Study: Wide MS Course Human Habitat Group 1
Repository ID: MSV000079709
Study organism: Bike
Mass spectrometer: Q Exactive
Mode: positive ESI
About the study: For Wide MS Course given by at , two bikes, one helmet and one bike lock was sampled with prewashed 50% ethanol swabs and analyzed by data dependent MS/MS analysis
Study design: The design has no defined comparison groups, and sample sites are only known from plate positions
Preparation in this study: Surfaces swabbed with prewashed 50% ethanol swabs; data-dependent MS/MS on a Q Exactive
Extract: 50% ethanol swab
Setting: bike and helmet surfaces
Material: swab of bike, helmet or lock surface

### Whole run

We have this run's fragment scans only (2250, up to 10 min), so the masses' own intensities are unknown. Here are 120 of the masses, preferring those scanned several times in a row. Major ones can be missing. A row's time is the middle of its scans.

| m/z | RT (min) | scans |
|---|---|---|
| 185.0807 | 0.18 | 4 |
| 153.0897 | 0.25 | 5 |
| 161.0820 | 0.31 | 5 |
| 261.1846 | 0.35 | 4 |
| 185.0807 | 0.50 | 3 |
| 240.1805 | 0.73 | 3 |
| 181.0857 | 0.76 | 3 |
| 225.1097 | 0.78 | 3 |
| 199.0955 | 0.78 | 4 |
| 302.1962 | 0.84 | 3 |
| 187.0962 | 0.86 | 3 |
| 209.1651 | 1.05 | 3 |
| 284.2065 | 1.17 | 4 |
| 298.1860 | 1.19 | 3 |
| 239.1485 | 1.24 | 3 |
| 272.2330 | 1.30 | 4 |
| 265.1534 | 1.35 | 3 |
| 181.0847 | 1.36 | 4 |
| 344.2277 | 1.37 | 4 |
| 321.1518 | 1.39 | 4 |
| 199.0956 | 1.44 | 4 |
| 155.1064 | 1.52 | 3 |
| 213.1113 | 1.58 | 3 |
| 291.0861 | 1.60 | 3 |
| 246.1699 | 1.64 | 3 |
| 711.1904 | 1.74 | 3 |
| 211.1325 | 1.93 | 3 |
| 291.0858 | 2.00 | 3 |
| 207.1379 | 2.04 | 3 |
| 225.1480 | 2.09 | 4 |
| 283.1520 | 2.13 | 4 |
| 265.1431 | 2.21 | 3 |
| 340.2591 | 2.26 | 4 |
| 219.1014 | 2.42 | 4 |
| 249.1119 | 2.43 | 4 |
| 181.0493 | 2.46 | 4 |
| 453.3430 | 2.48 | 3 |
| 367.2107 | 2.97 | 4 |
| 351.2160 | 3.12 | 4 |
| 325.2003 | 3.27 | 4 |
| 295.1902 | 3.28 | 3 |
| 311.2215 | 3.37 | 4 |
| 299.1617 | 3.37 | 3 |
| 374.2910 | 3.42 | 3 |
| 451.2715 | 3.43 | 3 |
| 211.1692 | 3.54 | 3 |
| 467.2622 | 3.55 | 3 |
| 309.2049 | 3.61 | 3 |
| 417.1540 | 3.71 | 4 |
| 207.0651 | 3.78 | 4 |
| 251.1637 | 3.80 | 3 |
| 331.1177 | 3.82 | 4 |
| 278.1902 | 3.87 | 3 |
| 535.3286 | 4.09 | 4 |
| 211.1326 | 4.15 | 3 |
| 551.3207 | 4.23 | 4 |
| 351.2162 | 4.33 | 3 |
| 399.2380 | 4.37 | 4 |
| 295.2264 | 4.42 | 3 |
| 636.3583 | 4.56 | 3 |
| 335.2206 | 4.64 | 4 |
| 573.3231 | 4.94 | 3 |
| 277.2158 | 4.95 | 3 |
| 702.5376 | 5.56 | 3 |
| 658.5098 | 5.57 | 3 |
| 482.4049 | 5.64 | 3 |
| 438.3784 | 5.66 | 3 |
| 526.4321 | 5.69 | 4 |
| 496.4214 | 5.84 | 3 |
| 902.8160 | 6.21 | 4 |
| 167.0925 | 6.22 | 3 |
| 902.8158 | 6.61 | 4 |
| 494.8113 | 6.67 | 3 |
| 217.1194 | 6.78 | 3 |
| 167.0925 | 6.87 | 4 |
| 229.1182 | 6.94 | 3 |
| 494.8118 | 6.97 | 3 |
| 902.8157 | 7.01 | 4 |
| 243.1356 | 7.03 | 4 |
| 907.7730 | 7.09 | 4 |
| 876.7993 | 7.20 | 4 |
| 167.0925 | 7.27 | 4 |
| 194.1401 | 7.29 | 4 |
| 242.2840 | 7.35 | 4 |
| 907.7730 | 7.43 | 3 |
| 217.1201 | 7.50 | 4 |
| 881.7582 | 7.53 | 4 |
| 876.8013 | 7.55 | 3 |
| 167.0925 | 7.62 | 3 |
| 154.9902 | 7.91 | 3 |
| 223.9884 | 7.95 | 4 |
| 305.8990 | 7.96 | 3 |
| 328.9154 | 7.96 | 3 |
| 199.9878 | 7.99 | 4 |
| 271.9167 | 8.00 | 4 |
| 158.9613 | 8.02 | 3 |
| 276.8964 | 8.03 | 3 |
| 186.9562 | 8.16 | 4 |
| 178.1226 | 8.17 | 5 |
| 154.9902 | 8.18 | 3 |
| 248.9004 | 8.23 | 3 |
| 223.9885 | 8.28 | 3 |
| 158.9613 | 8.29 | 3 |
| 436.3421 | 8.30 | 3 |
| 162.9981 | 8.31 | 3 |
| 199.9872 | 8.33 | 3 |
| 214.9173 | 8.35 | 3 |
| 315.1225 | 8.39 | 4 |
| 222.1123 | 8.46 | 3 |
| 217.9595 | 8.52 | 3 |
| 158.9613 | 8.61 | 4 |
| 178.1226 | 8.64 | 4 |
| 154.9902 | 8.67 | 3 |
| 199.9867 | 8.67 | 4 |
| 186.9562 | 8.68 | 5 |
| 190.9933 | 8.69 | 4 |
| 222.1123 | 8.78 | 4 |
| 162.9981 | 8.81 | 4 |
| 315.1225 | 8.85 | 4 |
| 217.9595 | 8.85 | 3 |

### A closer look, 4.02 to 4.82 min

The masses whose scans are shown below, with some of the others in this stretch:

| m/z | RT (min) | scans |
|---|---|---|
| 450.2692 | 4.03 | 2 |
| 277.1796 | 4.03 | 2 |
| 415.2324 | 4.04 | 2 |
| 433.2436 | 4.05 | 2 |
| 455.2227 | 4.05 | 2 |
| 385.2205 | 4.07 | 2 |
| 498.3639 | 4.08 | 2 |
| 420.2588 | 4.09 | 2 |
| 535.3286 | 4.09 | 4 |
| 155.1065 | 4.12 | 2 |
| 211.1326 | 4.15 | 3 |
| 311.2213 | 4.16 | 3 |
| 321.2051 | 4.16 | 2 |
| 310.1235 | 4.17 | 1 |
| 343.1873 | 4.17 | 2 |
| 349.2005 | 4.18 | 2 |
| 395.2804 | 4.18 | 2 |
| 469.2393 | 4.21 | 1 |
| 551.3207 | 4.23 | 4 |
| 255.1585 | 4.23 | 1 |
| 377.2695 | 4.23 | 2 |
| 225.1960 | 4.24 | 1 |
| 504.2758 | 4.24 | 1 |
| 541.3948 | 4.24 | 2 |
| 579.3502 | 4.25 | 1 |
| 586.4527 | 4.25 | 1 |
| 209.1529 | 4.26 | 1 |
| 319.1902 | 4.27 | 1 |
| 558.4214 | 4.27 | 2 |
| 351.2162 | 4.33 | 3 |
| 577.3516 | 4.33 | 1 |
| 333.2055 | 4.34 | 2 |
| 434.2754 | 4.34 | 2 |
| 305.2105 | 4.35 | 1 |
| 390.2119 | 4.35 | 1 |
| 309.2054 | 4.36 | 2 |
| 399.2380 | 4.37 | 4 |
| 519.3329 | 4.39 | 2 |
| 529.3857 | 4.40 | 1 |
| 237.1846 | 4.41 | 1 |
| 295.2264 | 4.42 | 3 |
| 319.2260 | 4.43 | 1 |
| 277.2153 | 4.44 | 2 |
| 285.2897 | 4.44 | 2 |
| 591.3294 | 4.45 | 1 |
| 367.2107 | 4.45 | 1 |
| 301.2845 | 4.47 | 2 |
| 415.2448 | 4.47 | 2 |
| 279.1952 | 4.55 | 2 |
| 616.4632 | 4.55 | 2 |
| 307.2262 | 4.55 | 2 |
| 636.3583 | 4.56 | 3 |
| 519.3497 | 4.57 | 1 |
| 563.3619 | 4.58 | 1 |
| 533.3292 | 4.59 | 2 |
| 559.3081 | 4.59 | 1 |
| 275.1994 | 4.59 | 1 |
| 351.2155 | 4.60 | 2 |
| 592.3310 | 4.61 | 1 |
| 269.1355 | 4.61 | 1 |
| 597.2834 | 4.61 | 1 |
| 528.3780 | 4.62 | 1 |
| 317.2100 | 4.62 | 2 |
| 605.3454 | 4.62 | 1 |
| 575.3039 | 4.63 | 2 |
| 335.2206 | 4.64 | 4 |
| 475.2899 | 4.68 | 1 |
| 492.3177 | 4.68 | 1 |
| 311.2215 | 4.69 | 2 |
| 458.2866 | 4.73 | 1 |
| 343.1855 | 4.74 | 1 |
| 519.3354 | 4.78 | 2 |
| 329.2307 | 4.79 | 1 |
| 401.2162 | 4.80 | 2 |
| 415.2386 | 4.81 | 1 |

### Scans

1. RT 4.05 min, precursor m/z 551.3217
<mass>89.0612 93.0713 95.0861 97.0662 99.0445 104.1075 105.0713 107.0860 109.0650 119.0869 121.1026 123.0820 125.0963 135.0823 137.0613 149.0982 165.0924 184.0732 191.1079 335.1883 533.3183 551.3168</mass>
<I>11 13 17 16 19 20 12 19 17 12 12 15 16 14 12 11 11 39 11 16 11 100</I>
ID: Low-mass fragments fit 125.0963 C8H13O+, 109.0650 C7H9O+, 107.0860 C8H11+, 104.1075 C5H14NO+, 99.0445 C5H7O2+, 95.0861 C7H11+. No confident formula. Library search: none.

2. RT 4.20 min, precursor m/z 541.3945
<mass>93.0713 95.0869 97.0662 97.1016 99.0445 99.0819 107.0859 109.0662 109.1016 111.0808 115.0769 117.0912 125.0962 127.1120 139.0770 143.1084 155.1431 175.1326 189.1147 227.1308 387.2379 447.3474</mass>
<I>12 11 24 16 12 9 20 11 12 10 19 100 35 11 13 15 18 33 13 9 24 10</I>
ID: C27H57O10+; most likely C27H56O10 as [M+H]+. No structure assigned. A better scan would help confirm this. Estimated probability 0.85.
Peak assignments:
m/z 97.1016 C7H13+
m/z 99.0445 C5H7O2+
m/z 107.0859 C8H11+
m/z 109.1016 C8H13+
m/z 111.0808 C7H11O+
m/z 117.0912 C6H13O2+
m/z 125.0962 C8H13O+
m/z 127.1120 C8H15O+
m/z 155.1431 C10H19O+
m/z 175.1326 C9H19O3+

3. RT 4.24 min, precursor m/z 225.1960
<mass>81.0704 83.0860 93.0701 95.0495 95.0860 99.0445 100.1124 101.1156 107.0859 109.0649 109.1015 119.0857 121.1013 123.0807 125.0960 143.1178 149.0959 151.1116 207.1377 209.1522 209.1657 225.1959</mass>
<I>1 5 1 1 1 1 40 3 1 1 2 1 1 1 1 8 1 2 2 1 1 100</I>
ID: C13H24N2O, seen as [M+H]+; assigned to Dicyclohexylurea, O=C(NC1CCCCC1)NC1CCCCC1. Estimated probability 0.93. Class: Organic carbonic acids and derivatives.
Peak assignments:
m/z 83.0860 C6H11+ from *C1CCCCC1
m/z 100.1124 C6H14N+ from *NC1CCCCC1
m/z 109.1015 C8H13+
m/z 143.1178 C7H15N2O+ from *NC(=O)NC1CCCCC1
m/z 151.1116 C10H15O+
m/z 225.1959 C13H25N2O+ precursor
Candidates for C13H24N2O [M+H]+, with the chance of each:
Dicyclohexylurea, O=C(NC1CCCCC1)NC1CCCCC1, p=93%
none of these, p=7%

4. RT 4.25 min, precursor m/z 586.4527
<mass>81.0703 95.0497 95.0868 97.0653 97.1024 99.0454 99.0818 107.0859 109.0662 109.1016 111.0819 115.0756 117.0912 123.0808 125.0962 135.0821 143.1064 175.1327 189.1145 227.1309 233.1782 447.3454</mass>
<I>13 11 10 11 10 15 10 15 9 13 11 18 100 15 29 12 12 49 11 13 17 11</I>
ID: Low-mass fragments fit 125.0962 C8H13O+, 117.0912 C6H13O2+, 115.0756 C6H11O2+, 109.1016 C8H13+, 107.0859 C8H11+, 97.0653 C6H9O+, 95.0497 C6H7O+, 81.0703 C6H9+. No confident formula. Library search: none.

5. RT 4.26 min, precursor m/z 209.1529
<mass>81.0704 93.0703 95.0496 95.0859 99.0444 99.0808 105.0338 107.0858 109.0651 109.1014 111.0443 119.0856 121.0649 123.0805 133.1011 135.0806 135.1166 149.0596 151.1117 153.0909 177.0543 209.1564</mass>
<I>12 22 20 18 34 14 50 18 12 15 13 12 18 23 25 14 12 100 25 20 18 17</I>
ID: C13H21O2+; most likely C13H20O2 as [M+H]+. No structure assigned. Estimated probability 0.82.
Peak assignments:
m/z 81.0704 C6H9+
m/z 93.0703 C7H9+
m/z 95.0496 C6H7O+
m/z 95.0859 C7H11+
m/z 99.0444 C5H7O2+
m/z 99.0808 C6H11O+
m/z 105.0338 C7H5O+
m/z 107.0858 C8H11+
m/z 109.0651 C7H9O+
m/z 109.1014 C8H13+
m/z 111.0443 C6H7O2+
m/z 119.0856 C9H11+
m/z 121.0649 C8H9O+
m/z 133.1011 C10H13+
m/z 135.1166 C10H15+
m/z 151.1117 C10H15O+
m/z 153.0909 C9H13O2+
Candidates for C13H20O2 [M+H]+, with the chance of each:
CC(=O)C=CC12OC1(C)CCCC2(C)C, p=6%
CC1=CC(=O)CC(C)(C)C1C=CC(C)O, p=6%
none of these, p=88%

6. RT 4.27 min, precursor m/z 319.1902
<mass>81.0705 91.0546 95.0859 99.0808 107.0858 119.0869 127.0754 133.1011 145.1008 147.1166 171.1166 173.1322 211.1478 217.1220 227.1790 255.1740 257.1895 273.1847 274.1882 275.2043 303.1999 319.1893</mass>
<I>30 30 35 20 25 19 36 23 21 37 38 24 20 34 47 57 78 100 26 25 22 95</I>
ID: The ion is C19H27O4+. Estimated probability 0.99.
Peak assignments:
m/z 81.0705 C6H9+
m/z 91.0546 C7H7+
m/z 95.0859 C7H11+
m/z 99.0808 C6H11O+
m/z 107.0858 C8H11+
m/z 127.0754 C7H11O2+
m/z 133.1011 C10H13+
m/z 145.1008 C11H13+
m/z 147.1166 C11H15+
m/z 171.1166 C13H15+
m/z 173.1322 C13H17+
m/z 211.1478 C16H19+
m/z 217.1220 C14H17O2+
m/z 227.1790 C17H23+
m/z 255.1740 C18H23O+
m/z 257.1895 C18H25O+
m/z 273.1847 C18H25O2+
m/z 319.1893 C19H27O4+ precursor

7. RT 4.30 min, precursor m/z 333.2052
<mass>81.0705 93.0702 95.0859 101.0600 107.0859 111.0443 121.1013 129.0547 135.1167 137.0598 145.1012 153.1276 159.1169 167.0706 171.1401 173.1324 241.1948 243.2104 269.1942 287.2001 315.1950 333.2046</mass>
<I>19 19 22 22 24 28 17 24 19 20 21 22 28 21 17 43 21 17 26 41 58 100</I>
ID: The ion is C20H29O4+. Estimated probability 0.99.
Peak assignments:
m/z 81.0705 C6H9+
m/z 93.0702 C7H9+
m/z 95.0859 C7H11+
m/z 101.0600 C5H9O2+
m/z 107.0859 C8H11+
m/z 111.0443 C6H7O2+
m/z 121.1013 C9H13+
m/z 129.0547 C6H9O3+
m/z 135.1167 C10H15+
m/z 137.0598 C8H9O2+
m/z 145.1012 C11H13+
m/z 153.1276 C10H17O+
m/z 159.1169 C12H15+
m/z 167.0706 C9H11O3+
m/z 173.1324 C13H17+
m/z 241.1948 C18H25+
m/z 243.2104 C18H27+
m/z 287.2001 C19H27O2+
m/z 315.1950 C20H27O3+
m/z 333.2046 C20H29O4+ precursor

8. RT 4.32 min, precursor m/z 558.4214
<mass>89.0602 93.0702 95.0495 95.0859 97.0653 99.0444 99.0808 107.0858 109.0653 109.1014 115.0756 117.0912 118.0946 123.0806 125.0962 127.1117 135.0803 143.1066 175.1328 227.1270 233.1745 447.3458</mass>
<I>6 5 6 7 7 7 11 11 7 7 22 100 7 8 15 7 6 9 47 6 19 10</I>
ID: Elutes with scan 2, and together they fit one molecule, C27H56O10, as [M+H]+ there and [M+NH4]+ here. [M+NH4]+ of C27H56O10, probably PPG (9), CC(O)COC(C)COC(C)COC(C)COC(C)COC(C)COC(C)COC(C)COC(C)CO. Estimated probability 0.82.
Peak assignments:
m/z 89.0602 C4H9O2+ from *COC(C)CO
m/z 93.0702 C7H9+
m/z 95.0495 C6H7O+
m/z 95.0859 C7H11+
m/z 97.0653 C6H9O+
m/z 99.0444 C5H7O2+
m/z 99.0808 C6H11O+
m/z 107.0858 C8H11+
m/z 109.0653 C7H9O+
m/z 109.1014 C8H13+
m/z 115.0756 C6H11O2+
m/z 117.0912 C6H13O2+
m/z 125.0962 C8H13O+
m/z 127.1117 C8H15O+
m/z 143.1066 C8H15O2+
m/z 175.1328 C9H19O3+
m/z 233.1745 C12H25O4+
Candidates for C27H56O10 [M+NH4]+, with the chance of each:
PPG (9), CC(O)COC(C)COC(C)COC(C)COC(C)COC(C)COC(C)COC(C)COC(C)CO, p=82%
none of these, p=18%

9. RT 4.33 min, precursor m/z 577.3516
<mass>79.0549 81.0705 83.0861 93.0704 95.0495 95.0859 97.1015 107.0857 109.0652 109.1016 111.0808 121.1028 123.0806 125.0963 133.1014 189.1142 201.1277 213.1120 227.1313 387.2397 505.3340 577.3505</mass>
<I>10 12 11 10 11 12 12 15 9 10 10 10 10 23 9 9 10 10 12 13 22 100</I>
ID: Low-mass fragments fit 133.1014 C10H13+, 125.0963 C8H13O+, 111.0808 C7H11O+, 109.1016 C8H13+, 109.0652 C7H9O+, 107.0857 C8H11+, 97.1015 C7H13+, 95.0859 C7H11+, 95.0495 C6H7O+, 93.0704 C7H9+, 83.0861 C6H11+, 81.0705 C6H9+, 79.0549 C6H7+. No confident formula. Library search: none.

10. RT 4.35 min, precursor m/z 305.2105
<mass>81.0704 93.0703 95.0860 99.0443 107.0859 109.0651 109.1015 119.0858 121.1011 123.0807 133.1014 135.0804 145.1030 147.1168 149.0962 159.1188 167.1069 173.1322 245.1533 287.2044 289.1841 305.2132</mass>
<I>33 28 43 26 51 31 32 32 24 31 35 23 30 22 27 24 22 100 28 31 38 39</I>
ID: The ion is C19H29O3+. Estimated probability 1.00.
Peak assignments:
m/z 81.0704 C6H9+
m/z 93.0703 C7H9+
m/z 95.0860 C7H11+
m/z 99.0443 C5H7O2+
m/z 107.0859 C8H11+
m/z 109.0651 C7H9O+
m/z 109.1015 C8H13+
m/z 119.0858 C9H11+
m/z 121.1011 C9H13+
m/z 133.1014 C10H13+
m/z 147.1168 C11H15+
m/z 149.0962 C10H13O+
m/z 167.1069 C10H15O2+
m/z 173.1322 C13H17+
m/z 245.1533 C16H21O2+
m/z 305.2132 C19H29O3+ precursor

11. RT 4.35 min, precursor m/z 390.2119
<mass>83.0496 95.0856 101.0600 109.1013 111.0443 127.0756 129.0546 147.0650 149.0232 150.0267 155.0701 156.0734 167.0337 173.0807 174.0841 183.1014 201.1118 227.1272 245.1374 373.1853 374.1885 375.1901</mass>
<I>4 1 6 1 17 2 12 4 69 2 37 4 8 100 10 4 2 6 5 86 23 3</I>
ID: C18H32NO8+; most likely C18H28O8 as [M+NH4]+. No structure assigned. Estimated probability 0.95.
Peak assignments:
m/z 101.0600 C5H9O2+
m/z 111.0443 C6H7O2+
m/z 129.0546 C6H9O3+
m/z 149.0232 C8H5O3+
m/z 155.0701 C8H11O3+
m/z 167.0337 C8H7O4+
m/z 173.0807 C8H13O4+
m/z 227.1272 C12H19O4+
m/z 373.1853 C18H29O8+

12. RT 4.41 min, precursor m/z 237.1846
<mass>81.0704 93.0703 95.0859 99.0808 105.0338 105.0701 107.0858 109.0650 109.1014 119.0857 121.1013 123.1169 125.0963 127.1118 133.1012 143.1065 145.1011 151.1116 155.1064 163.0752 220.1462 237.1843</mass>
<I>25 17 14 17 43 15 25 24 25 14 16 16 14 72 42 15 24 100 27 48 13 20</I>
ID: C15H25O2+; most likely C15H24O2 as [M+H]+. No structure assigned. Estimated probability 0.91.
Peak assignments:
m/z 81.0704 C6H9+
m/z 93.0703 C7H9+
m/z 95.0859 C7H11+
m/z 99.0808 C6H11O+
m/z 105.0338 C7H5O+
m/z 105.0701 C8H9+
m/z 107.0858 C8H11+
m/z 109.0650 C7H9O+
m/z 109.1014 C8H13+
m/z 119.0857 C9H11+
m/z 121.1013 C9H13+
m/z 123.1169 C9H15+
m/z 125.0963 C8H13O+
m/z 127.1118 C8H15O+
m/z 133.1012 C10H13+
m/z 143.1065 C8H15O2+
m/z 151.1116 C10H15O+
m/z 155.1064 C9H15O2+
m/z 237.1843 C15H25O2+ precursor

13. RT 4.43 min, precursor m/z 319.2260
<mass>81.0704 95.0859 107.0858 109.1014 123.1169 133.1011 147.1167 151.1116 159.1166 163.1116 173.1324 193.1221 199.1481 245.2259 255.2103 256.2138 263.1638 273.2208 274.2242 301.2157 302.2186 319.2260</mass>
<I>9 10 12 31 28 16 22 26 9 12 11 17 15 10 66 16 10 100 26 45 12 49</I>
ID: The ion is C20H31O3+. Estimated probability 1.00.
Peak assignments:
m/z 81.0704 C6H9+
m/z 95.0859 C7H11+
m/z 107.0858 C8H11+
m/z 109.1014 C8H13+
m/z 123.1169 C9H15+
m/z 133.1011 C10H13+
m/z 147.1167 C11H15+
m/z 151.1116 C10H15O+
m/z 159.1166 C12H15+
m/z 163.1116 C11H15O+
m/z 173.1324 C13H17+
m/z 193.1221 C12H17O2+
m/z 199.1481 C15H19+
m/z 245.2259 C18H29+
m/z 255.2103 C19H27+
m/z 263.1638 C16H23O3+
m/z 273.2208 C19H29O+
m/z 301.2157 C20H29O2+
m/z 319.2260 C20H31O3+ precursor

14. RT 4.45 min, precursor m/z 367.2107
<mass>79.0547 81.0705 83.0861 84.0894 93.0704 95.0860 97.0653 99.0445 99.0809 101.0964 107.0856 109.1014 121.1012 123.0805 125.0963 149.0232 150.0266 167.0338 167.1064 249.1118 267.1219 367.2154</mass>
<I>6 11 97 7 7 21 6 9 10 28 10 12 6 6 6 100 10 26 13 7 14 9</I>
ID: C20H31O6+; most likely C20H30O6 as [M+H]+. No structure assigned. Estimated probability 0.92.
Peak assignments:
m/z 79.0547 C6H7+
m/z 81.0705 C6H9+
m/z 83.0861 C6H11+
m/z 93.0704 C7H9+
m/z 95.0860 C7H11+
m/z 97.0653 C6H9O+
m/z 99.0445 C5H7O2+
m/z 99.0809 C6H11O+
m/z 101.0964 C6H13O+
m/z 107.0856 C8H11+
m/z 109.1014 C8H13+
m/z 121.1012 C9H13+
m/z 125.0963 C8H13O+
m/z 149.0232 C8H5O3+
m/z 167.0338 C8H7O4+
m/z 167.1064 C10H15O2+
m/z 249.1118 C14H17O4+
m/z 267.1219 C14H19O5+
m/z 367.2154 C20H31O6+ precursor
Candidates for C20H30O6 [M+H]+, with the chance of each:
bis(6-hydroxyhexyl) benzene-1,3-dicarboxylate, O=C(OCCCCCCO)c1cccc(C(=O)OCCCCCCO)c1, p=13%
bis(6-hydroxyhexyl) benzene-1,4-dicarboxylate, O=C(OCCCCCCO)c1ccc(C(=O)OCCCCCCO)cc1, p=7%
none of these, p=80%

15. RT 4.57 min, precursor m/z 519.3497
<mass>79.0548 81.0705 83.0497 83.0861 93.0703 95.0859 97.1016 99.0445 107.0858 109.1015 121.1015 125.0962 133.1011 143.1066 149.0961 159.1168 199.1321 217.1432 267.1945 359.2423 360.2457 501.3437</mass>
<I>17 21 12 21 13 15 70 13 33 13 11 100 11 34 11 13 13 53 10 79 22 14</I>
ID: Best ion formula, uncertain: C27H51O9+.
Peak assignments:
m/z 79.0548 C6H7+
m/z 81.0705 C6H9+
m/z 83.0497 C5H7O+
m/z 83.0861 C6H11+
m/z 93.0703 C7H9+
m/z 95.0859 C7H11+
m/z 97.1016 C7H13+
m/z 99.0445 C5H7O2+
m/z 107.0858 C8H11+
m/z 109.1015 C8H13+
m/z 121.1015 C9H13+
m/z 125.0962 C8H13O+
m/z 133.1011 C10H13+
m/z 143.1066 C8H15O2+
m/z 149.0961 C10H13O+
m/z 159.1168 C12H15+
m/z 217.1432 C11H21O4+
m/z 359.2423 C19H35O6+
m/z 501.3437 C27H49O8+

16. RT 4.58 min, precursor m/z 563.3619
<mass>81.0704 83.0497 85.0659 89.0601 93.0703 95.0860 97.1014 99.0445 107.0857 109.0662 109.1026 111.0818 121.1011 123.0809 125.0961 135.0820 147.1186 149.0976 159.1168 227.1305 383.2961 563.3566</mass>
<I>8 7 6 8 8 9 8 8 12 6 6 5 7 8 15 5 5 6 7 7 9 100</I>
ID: Low-mass fragments fit 159.1168 C12H15+, 125.0961 C8H13O+, 121.1011 C9H13+, 107.0857 C8H11+, 99.0445 C5H7O2+, 97.1014 C7H13+, 95.0860 C7H11+, 93.0703 C7H9+, 89.0601 C4H9O2+, 83.0497 C5H7O+, 81.0704 C6H9+. No confident formula. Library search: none.

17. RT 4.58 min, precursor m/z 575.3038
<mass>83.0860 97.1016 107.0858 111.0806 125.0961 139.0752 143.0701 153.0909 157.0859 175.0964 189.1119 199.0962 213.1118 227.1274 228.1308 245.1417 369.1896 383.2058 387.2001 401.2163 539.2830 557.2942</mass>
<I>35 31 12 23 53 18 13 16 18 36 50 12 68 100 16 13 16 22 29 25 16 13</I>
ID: Best ion formula, uncertain: C28H47O12+.
Peak assignments:
m/z 83.0860 C6H11+
m/z 97.1016 C7H13+
m/z 107.0858 C8H11+
m/z 111.0806 C7H11O+
m/z 125.0961 C8H13O+
m/z 139.0752 C8H11O2+
m/z 143.0701 C7H11O3+
m/z 153.0909 C9H13O2+
m/z 157.0859 C8H13O3+
m/z 175.0964 C8H15O4+
m/z 189.1119 C9H17O4+
m/z 199.0962 C10H15O4+
m/z 213.1118 C11H17O4+
m/z 227.1274 C12H19O4+
m/z 369.1896 C19H29O7+
m/z 383.2058 C20H31O7+
m/z 387.2001 C19H31O8+
m/z 401.2163 C20H33O8+
m/z 557.2942 C28H45O11+

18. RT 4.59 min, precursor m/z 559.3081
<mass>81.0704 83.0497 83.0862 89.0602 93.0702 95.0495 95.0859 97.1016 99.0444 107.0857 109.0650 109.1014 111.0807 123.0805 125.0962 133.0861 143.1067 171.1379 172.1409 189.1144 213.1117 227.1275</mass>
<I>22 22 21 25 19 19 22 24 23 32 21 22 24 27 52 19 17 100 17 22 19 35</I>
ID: Low-mass fragments fit 143.1067 C8H15O2+, 133.0861 C6H13O3+, 125.0962 C8H13O+, 111.0807 C7H11O+, 109.1014 C8H13+, 109.0650 C7H9O+, 107.0857 C8H11+, 99.0444 C5H7O2+, 97.1016 C7H13+, 95.0859 C7H11+, 95.0495 C6H7O+, 93.0702 C7H9+, 89.0602 C4H9O2+, 83.0862 C6H11+, 83.0497 C5H7O+, 81.0704 C6H9+. Tentative formulas, best first: C26H48NaO11+ 0.11. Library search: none.

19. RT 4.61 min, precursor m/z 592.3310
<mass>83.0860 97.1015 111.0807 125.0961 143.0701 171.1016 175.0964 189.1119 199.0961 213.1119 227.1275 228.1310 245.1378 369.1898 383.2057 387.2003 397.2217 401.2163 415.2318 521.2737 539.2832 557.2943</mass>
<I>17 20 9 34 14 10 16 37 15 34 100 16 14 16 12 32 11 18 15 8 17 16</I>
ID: Best ion formula, uncertain: C28H50NO12+.
Peak assignments:
m/z 83.0860 C6H11+
m/z 97.1015 C7H13+
m/z 111.0807 C7H11O+
m/z 125.0961 C8H13O+
m/z 143.0701 C7H11O3+
m/z 171.1016 C9H15O3+
m/z 175.0964 C8H15O4+
m/z 189.1119 C9H17O4+
m/z 199.0961 C10H15O4+
m/z 213.1119 C11H17O4+
m/z 227.1275 C12H19O4+
m/z 245.1378 C12H21O5+
m/z 369.1898 C19H29O7+
m/z 383.2057 C20H31O7+
m/z 387.2003 C19H31O8+
m/z 397.2217 C21H33O7+
m/z 401.2163 C20H33O8+
m/z 415.2318 C21H35O8+
m/z 521.2737 C28H41O9+
m/z 557.2943 C28H45O11+

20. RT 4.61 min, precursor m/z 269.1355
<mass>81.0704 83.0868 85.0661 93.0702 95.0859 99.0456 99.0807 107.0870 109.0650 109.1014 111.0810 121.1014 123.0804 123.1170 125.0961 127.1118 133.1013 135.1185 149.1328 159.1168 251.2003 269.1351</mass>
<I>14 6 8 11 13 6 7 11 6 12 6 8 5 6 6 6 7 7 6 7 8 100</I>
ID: Best ion formula, uncertain: C12H22NaO5+.

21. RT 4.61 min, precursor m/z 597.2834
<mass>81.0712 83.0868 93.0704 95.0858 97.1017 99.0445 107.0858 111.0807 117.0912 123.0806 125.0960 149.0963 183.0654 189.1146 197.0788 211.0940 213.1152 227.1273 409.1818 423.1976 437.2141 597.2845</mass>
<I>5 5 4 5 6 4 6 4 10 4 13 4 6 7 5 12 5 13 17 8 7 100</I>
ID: Low-mass fragments fit 149.0963 C10H13O+, 117.0912 C6H13O2+, 111.0807 C7H11O+, 107.0858 C8H11+, 99.0445 C5H7O2+, 97.1017 C7H13+, 95.0858 C7H11+, 93.0704 C7H9+. No confident formula. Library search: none.

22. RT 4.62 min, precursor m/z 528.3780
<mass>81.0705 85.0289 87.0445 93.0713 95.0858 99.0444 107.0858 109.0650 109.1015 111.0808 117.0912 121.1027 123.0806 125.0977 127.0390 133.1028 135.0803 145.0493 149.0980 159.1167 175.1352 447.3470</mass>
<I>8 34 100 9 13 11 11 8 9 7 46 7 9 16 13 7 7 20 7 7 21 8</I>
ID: Low-mass fragments fit 159.1167 C12H15+, 127.0390 C6H7O3+, 117.0912 C6H13O2+, 111.0808 C7H11O+, 109.1015 C8H13+, 109.0650 C7H9O+, 107.0858 C8H11+, 99.0444 C5H7O2+, 95.0858 C7H11+, 87.0445 C4H7O2+, 85.0289 C4H5O2+, 81.0705 C6H9+. Tentative formulas, best first: C31H50N3O4+ 0.09. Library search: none.

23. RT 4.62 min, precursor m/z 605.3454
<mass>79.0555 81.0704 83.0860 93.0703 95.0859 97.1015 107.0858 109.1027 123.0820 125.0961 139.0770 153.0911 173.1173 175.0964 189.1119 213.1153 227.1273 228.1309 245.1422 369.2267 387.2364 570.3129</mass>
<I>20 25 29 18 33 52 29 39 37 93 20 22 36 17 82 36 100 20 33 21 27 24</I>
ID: Low-mass fragments fit 125.0961 C8H13O+, 107.0858 C8H11+, 97.1015 C7H13+, 95.0859 C7H11+, 93.0703 C7H9+, 83.0860 C6H11+, 81.0704 C6H9+. No confident formula. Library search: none.

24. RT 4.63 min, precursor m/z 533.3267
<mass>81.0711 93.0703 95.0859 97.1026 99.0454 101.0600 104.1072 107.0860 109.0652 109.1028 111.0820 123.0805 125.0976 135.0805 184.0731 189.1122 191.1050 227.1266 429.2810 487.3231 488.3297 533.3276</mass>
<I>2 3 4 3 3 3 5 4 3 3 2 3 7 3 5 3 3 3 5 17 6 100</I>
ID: Neutral losses: CH2O2 to 487.3231. Low-mass fragments fit 109.0652 C7H9O+, 107.0860 C8H11+, 104.1072 C5H14NO+, 101.0600 C5H9O2+, 95.0859 C7H11+, 93.0703 C7H9+. No confident formula. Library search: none.

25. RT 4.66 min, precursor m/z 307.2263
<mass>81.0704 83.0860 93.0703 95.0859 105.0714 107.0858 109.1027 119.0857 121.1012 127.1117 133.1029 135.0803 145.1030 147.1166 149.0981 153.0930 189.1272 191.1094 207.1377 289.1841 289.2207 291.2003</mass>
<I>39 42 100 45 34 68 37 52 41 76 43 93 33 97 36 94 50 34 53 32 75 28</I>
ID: C19H31O3+; most likely C19H30O3 as [M+H]+. No structure assigned. Estimated probability 0.80.
Peak assignments:
m/z 81.0704 C6H9+
m/z 83.0860 C6H11+
m/z 93.0703 C7H9+
m/z 95.0859 C7H11+
m/z 107.0858 C8H11+
m/z 119.0857 C9H11+
m/z 121.1012 C9H13+
m/z 127.1117 C8H15O+
m/z 147.1166 C11H15+
m/z 189.1272 C13H17O+
m/z 207.1377 C13H19O2+

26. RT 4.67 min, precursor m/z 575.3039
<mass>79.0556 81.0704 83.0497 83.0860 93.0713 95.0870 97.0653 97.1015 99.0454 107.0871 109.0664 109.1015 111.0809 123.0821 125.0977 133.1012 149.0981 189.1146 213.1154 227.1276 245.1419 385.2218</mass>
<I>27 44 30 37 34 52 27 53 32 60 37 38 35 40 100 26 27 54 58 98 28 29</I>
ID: The ion is C28H47O12+. A better scan would help confirm this. Much of the strong signal is not assigned to this ion.

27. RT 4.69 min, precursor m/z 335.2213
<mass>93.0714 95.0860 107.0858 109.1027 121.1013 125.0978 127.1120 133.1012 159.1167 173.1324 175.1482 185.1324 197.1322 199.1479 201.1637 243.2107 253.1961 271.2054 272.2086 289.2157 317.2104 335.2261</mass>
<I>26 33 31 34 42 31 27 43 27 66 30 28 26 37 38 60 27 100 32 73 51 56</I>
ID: C20H30O4, [M+H]+: C=CC1(C)CC(O)C2(CCC3C(C)(C(=O)O)CCCC3(C)C2=O)C1 or an isomer (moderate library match).
Peak assignments:
m/z 107.0858 C8H11+
m/z 121.1013 C9H13+
m/z 133.1012 C10H13+
m/z 159.1167 C12H15+
m/z 173.1324 C13H17+
m/z 201.1637 C15H21+
m/z 243.2107 C18H27+
m/z 253.1961 C19H25+
m/z 271.2054 C19H27O+
m/z 289.2157 C19H29O2+
m/z 317.2104 C20H29O3+
m/z 335.2261 C20H31O4+ precursor

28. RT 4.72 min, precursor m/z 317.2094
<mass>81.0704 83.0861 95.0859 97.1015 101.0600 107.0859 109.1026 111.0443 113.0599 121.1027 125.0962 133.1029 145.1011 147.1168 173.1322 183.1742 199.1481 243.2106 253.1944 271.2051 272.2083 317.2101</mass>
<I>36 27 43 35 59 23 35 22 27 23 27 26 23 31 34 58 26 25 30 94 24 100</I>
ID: Comes out with scan 27, and together they fit one molecule, C20H30O4, as [M+H]+ there and [M+H-H2O]+ here. The ion is then C20H29O3+.
Peak assignments:
m/z 81.0704 C6H9+
m/z 83.0861 C6H11+
m/z 95.0859 C7H11+
m/z 97.1015 C7H13+
m/z 101.0600 C5H9O2+
m/z 107.0859 C8H11+
m/z 111.0443 C6H7O2+
m/z 113.0599 C6H9O2+
m/z 125.0962 C8H13O+
m/z 145.1011 C11H13+
m/z 147.1168 C11H15+
m/z 173.1322 C13H17+
m/z 183.1742 C12H23O+
m/z 199.1481 C15H19+
m/z 243.2106 C18H27+
m/z 253.1944 C19H25+
m/z 271.2051 C19H27O+
m/z 317.2101 C20H29O3+ precursor
Candidates for C20H30O4 [M+H-H2O]+, with the chance of each:
CC(C)C1(O)C=C2C(=O)CC3C(C)(C(=O)O)CCCC3(C)C2CC1, p=15%
none of these, p=85%

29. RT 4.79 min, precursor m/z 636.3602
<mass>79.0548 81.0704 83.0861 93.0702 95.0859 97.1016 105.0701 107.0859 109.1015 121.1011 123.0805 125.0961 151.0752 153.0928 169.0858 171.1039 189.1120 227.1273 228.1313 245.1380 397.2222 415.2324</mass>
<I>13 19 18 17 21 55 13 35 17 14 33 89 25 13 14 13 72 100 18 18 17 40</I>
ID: Best ion formula, uncertain: C30H54NO13+.
Peak assignments:
m/z 79.0548 C6H7+
m/z 81.0704 C6H9+
m/z 83.0861 C6H11+
m/z 93.0702 C7H9+
m/z 95.0859 C7H11+
m/z 97.1016 C7H13+
m/z 105.0701 C8H9+
m/z 107.0859 C8H11+
m/z 109.1015 C8H13+
m/z 121.1011 C9H13+
m/z 125.0961 C8H13O+
m/z 151.0752 C9H11O2+
m/z 169.0858 C9H13O3+
m/z 171.1039 C12H13N+•
m/z 189.1120 C9H17O4+
m/z 227.1273 C12H19O4+
m/z 245.1380 C12H21O5+
m/z 397.2222 C21H33O7+
m/z 415.2324 C21H35O8+

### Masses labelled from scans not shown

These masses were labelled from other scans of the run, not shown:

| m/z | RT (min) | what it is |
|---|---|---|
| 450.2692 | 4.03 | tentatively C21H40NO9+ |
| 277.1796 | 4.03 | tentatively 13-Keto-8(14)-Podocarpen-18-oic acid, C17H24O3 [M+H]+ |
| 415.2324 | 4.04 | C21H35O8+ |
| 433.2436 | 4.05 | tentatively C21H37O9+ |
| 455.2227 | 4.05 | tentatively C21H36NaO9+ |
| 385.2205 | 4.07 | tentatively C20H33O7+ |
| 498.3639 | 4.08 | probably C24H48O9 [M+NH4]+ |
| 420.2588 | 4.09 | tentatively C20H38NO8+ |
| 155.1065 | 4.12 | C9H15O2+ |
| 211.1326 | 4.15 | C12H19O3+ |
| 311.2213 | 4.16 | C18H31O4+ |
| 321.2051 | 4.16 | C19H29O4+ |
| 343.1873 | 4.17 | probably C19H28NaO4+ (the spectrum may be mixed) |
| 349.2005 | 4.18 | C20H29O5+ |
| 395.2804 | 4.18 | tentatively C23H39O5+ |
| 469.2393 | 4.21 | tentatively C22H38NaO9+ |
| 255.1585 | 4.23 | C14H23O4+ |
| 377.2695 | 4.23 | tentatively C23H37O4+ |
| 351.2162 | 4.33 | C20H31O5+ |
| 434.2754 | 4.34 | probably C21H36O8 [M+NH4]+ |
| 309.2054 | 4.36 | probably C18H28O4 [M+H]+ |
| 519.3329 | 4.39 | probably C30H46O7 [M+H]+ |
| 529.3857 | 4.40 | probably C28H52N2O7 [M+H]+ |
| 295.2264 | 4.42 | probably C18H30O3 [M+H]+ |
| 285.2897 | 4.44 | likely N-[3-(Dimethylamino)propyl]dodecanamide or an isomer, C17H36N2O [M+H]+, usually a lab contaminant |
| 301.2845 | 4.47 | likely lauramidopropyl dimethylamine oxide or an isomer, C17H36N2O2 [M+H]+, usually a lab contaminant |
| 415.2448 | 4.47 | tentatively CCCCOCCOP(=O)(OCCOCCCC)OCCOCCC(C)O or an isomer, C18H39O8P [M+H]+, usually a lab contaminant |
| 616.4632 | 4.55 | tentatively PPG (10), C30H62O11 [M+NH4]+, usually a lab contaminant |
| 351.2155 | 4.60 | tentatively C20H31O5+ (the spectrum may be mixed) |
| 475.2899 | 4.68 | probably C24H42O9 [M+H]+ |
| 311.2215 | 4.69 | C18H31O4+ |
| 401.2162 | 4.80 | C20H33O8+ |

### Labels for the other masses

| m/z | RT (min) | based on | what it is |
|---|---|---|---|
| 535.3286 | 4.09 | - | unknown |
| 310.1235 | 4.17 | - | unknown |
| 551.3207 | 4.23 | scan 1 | unknown |
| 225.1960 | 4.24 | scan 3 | Dicyclohexylurea, C13H24N2O [M+H]+, usually a lab contaminant |
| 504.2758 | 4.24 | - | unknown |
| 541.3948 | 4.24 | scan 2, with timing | probably [M+H]+ of the molecule that gives 558.4214 (likely PPG (9)), usually a lab contaminant |
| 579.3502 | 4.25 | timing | probably [M+K]+ of the molecule that gives 558.4214 (likely PPG (9)), usually a lab contaminant |
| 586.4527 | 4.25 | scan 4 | unknown |
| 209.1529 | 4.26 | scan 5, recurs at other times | probably C13H20O2 [M+H]+ (perhaps background, or a peak's tail) |
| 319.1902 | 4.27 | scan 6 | C19H27O4+ |
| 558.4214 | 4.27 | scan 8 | likely PPG (9), C27H56O10 [M+NH4]+, usually a lab contaminant |
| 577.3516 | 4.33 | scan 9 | unknown |
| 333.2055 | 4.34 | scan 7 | C20H29O4+ |
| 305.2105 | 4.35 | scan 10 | C19H29O3+ |
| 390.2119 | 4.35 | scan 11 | probably C18H28O8 [M+NH4]+ |
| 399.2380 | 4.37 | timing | probably [M+H-H2O]+ of the molecule that gives 434.2754 (C21H36O8) |
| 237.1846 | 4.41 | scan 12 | probably C15H24O2 [M+H]+ |
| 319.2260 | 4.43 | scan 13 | C20H31O3+ |
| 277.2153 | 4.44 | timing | probably [M+H-H2O]+ of the molecule that gives 295.2264 (C18H30O3) |
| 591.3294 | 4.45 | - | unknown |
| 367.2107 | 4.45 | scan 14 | probably C20H30O6 [M+H]+ |
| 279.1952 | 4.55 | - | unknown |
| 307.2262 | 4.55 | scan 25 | probably C19H30O3 [M+H]+ |
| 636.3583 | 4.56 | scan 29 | tentatively C30H54NO13+ |
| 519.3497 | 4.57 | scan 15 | tentatively C27H51O9+ |
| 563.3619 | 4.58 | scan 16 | unknown |
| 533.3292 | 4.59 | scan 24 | unknown |
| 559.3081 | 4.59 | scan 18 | unknown |
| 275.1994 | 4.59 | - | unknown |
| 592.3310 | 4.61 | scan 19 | tentatively C28H50NO12+ |
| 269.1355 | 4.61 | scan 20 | tentatively C12H22NaO5+ |
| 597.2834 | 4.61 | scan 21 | unknown |
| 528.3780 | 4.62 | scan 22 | unknown |
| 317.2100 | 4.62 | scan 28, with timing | probably [M+H-H2O]+ of the molecule that gives 335.2206 (C20H30O4) |
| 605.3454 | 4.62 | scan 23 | unknown |
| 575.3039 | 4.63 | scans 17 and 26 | tentatively C28H47O12+ |
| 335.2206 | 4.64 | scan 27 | tentatively C=CC1(C)CC(O)C2(CCC3C(C)(C(=O)O)CCCC3(C)C2=O)C1 or an isomer, C20H30O4 [M+H]+ |
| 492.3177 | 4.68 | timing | probably [M+NH4]+ of the molecule that gives 475.2899 (C24H42O9) |
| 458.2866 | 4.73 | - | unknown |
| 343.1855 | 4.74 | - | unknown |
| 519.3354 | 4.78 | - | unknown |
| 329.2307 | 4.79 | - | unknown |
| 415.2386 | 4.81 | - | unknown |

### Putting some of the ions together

- At 4.27 min, 3 masses probably come from one molecule, likely PPG (9) (C27H56O10), usually a lab contaminant: 558.4214 [M+NH4]+, 541.3948 [M+H]+ and 579.3502 [M+K]+.
- At 4.34 min, 2 masses probably come from one molecule, C21H36O8: 434.2754 [M+NH4]+ and 399.2380 [M+H-H2O]+.
- At 4.42 min, 2 masses probably come from one molecule, C18H30O3: 295.2264 [M+H]+ and 277.2153 [M+H-H2O]+.
- At 4.64 min, 2 masses probably come from one molecule, tentatively C=CC1(C)CC(O)C2(CCC3C(C)(C(=O)O)CCCC3(C)C2=O)C1 or an isomer (C20H30O4): 335.2206 [M+H]+ and 317.2100 [M+H-H2O]+.
- At 4.68 min, 2 masses probably come from one molecule, C24H42O9: 475.2899 [M+H]+ and 492.3177 [M+NH4]+.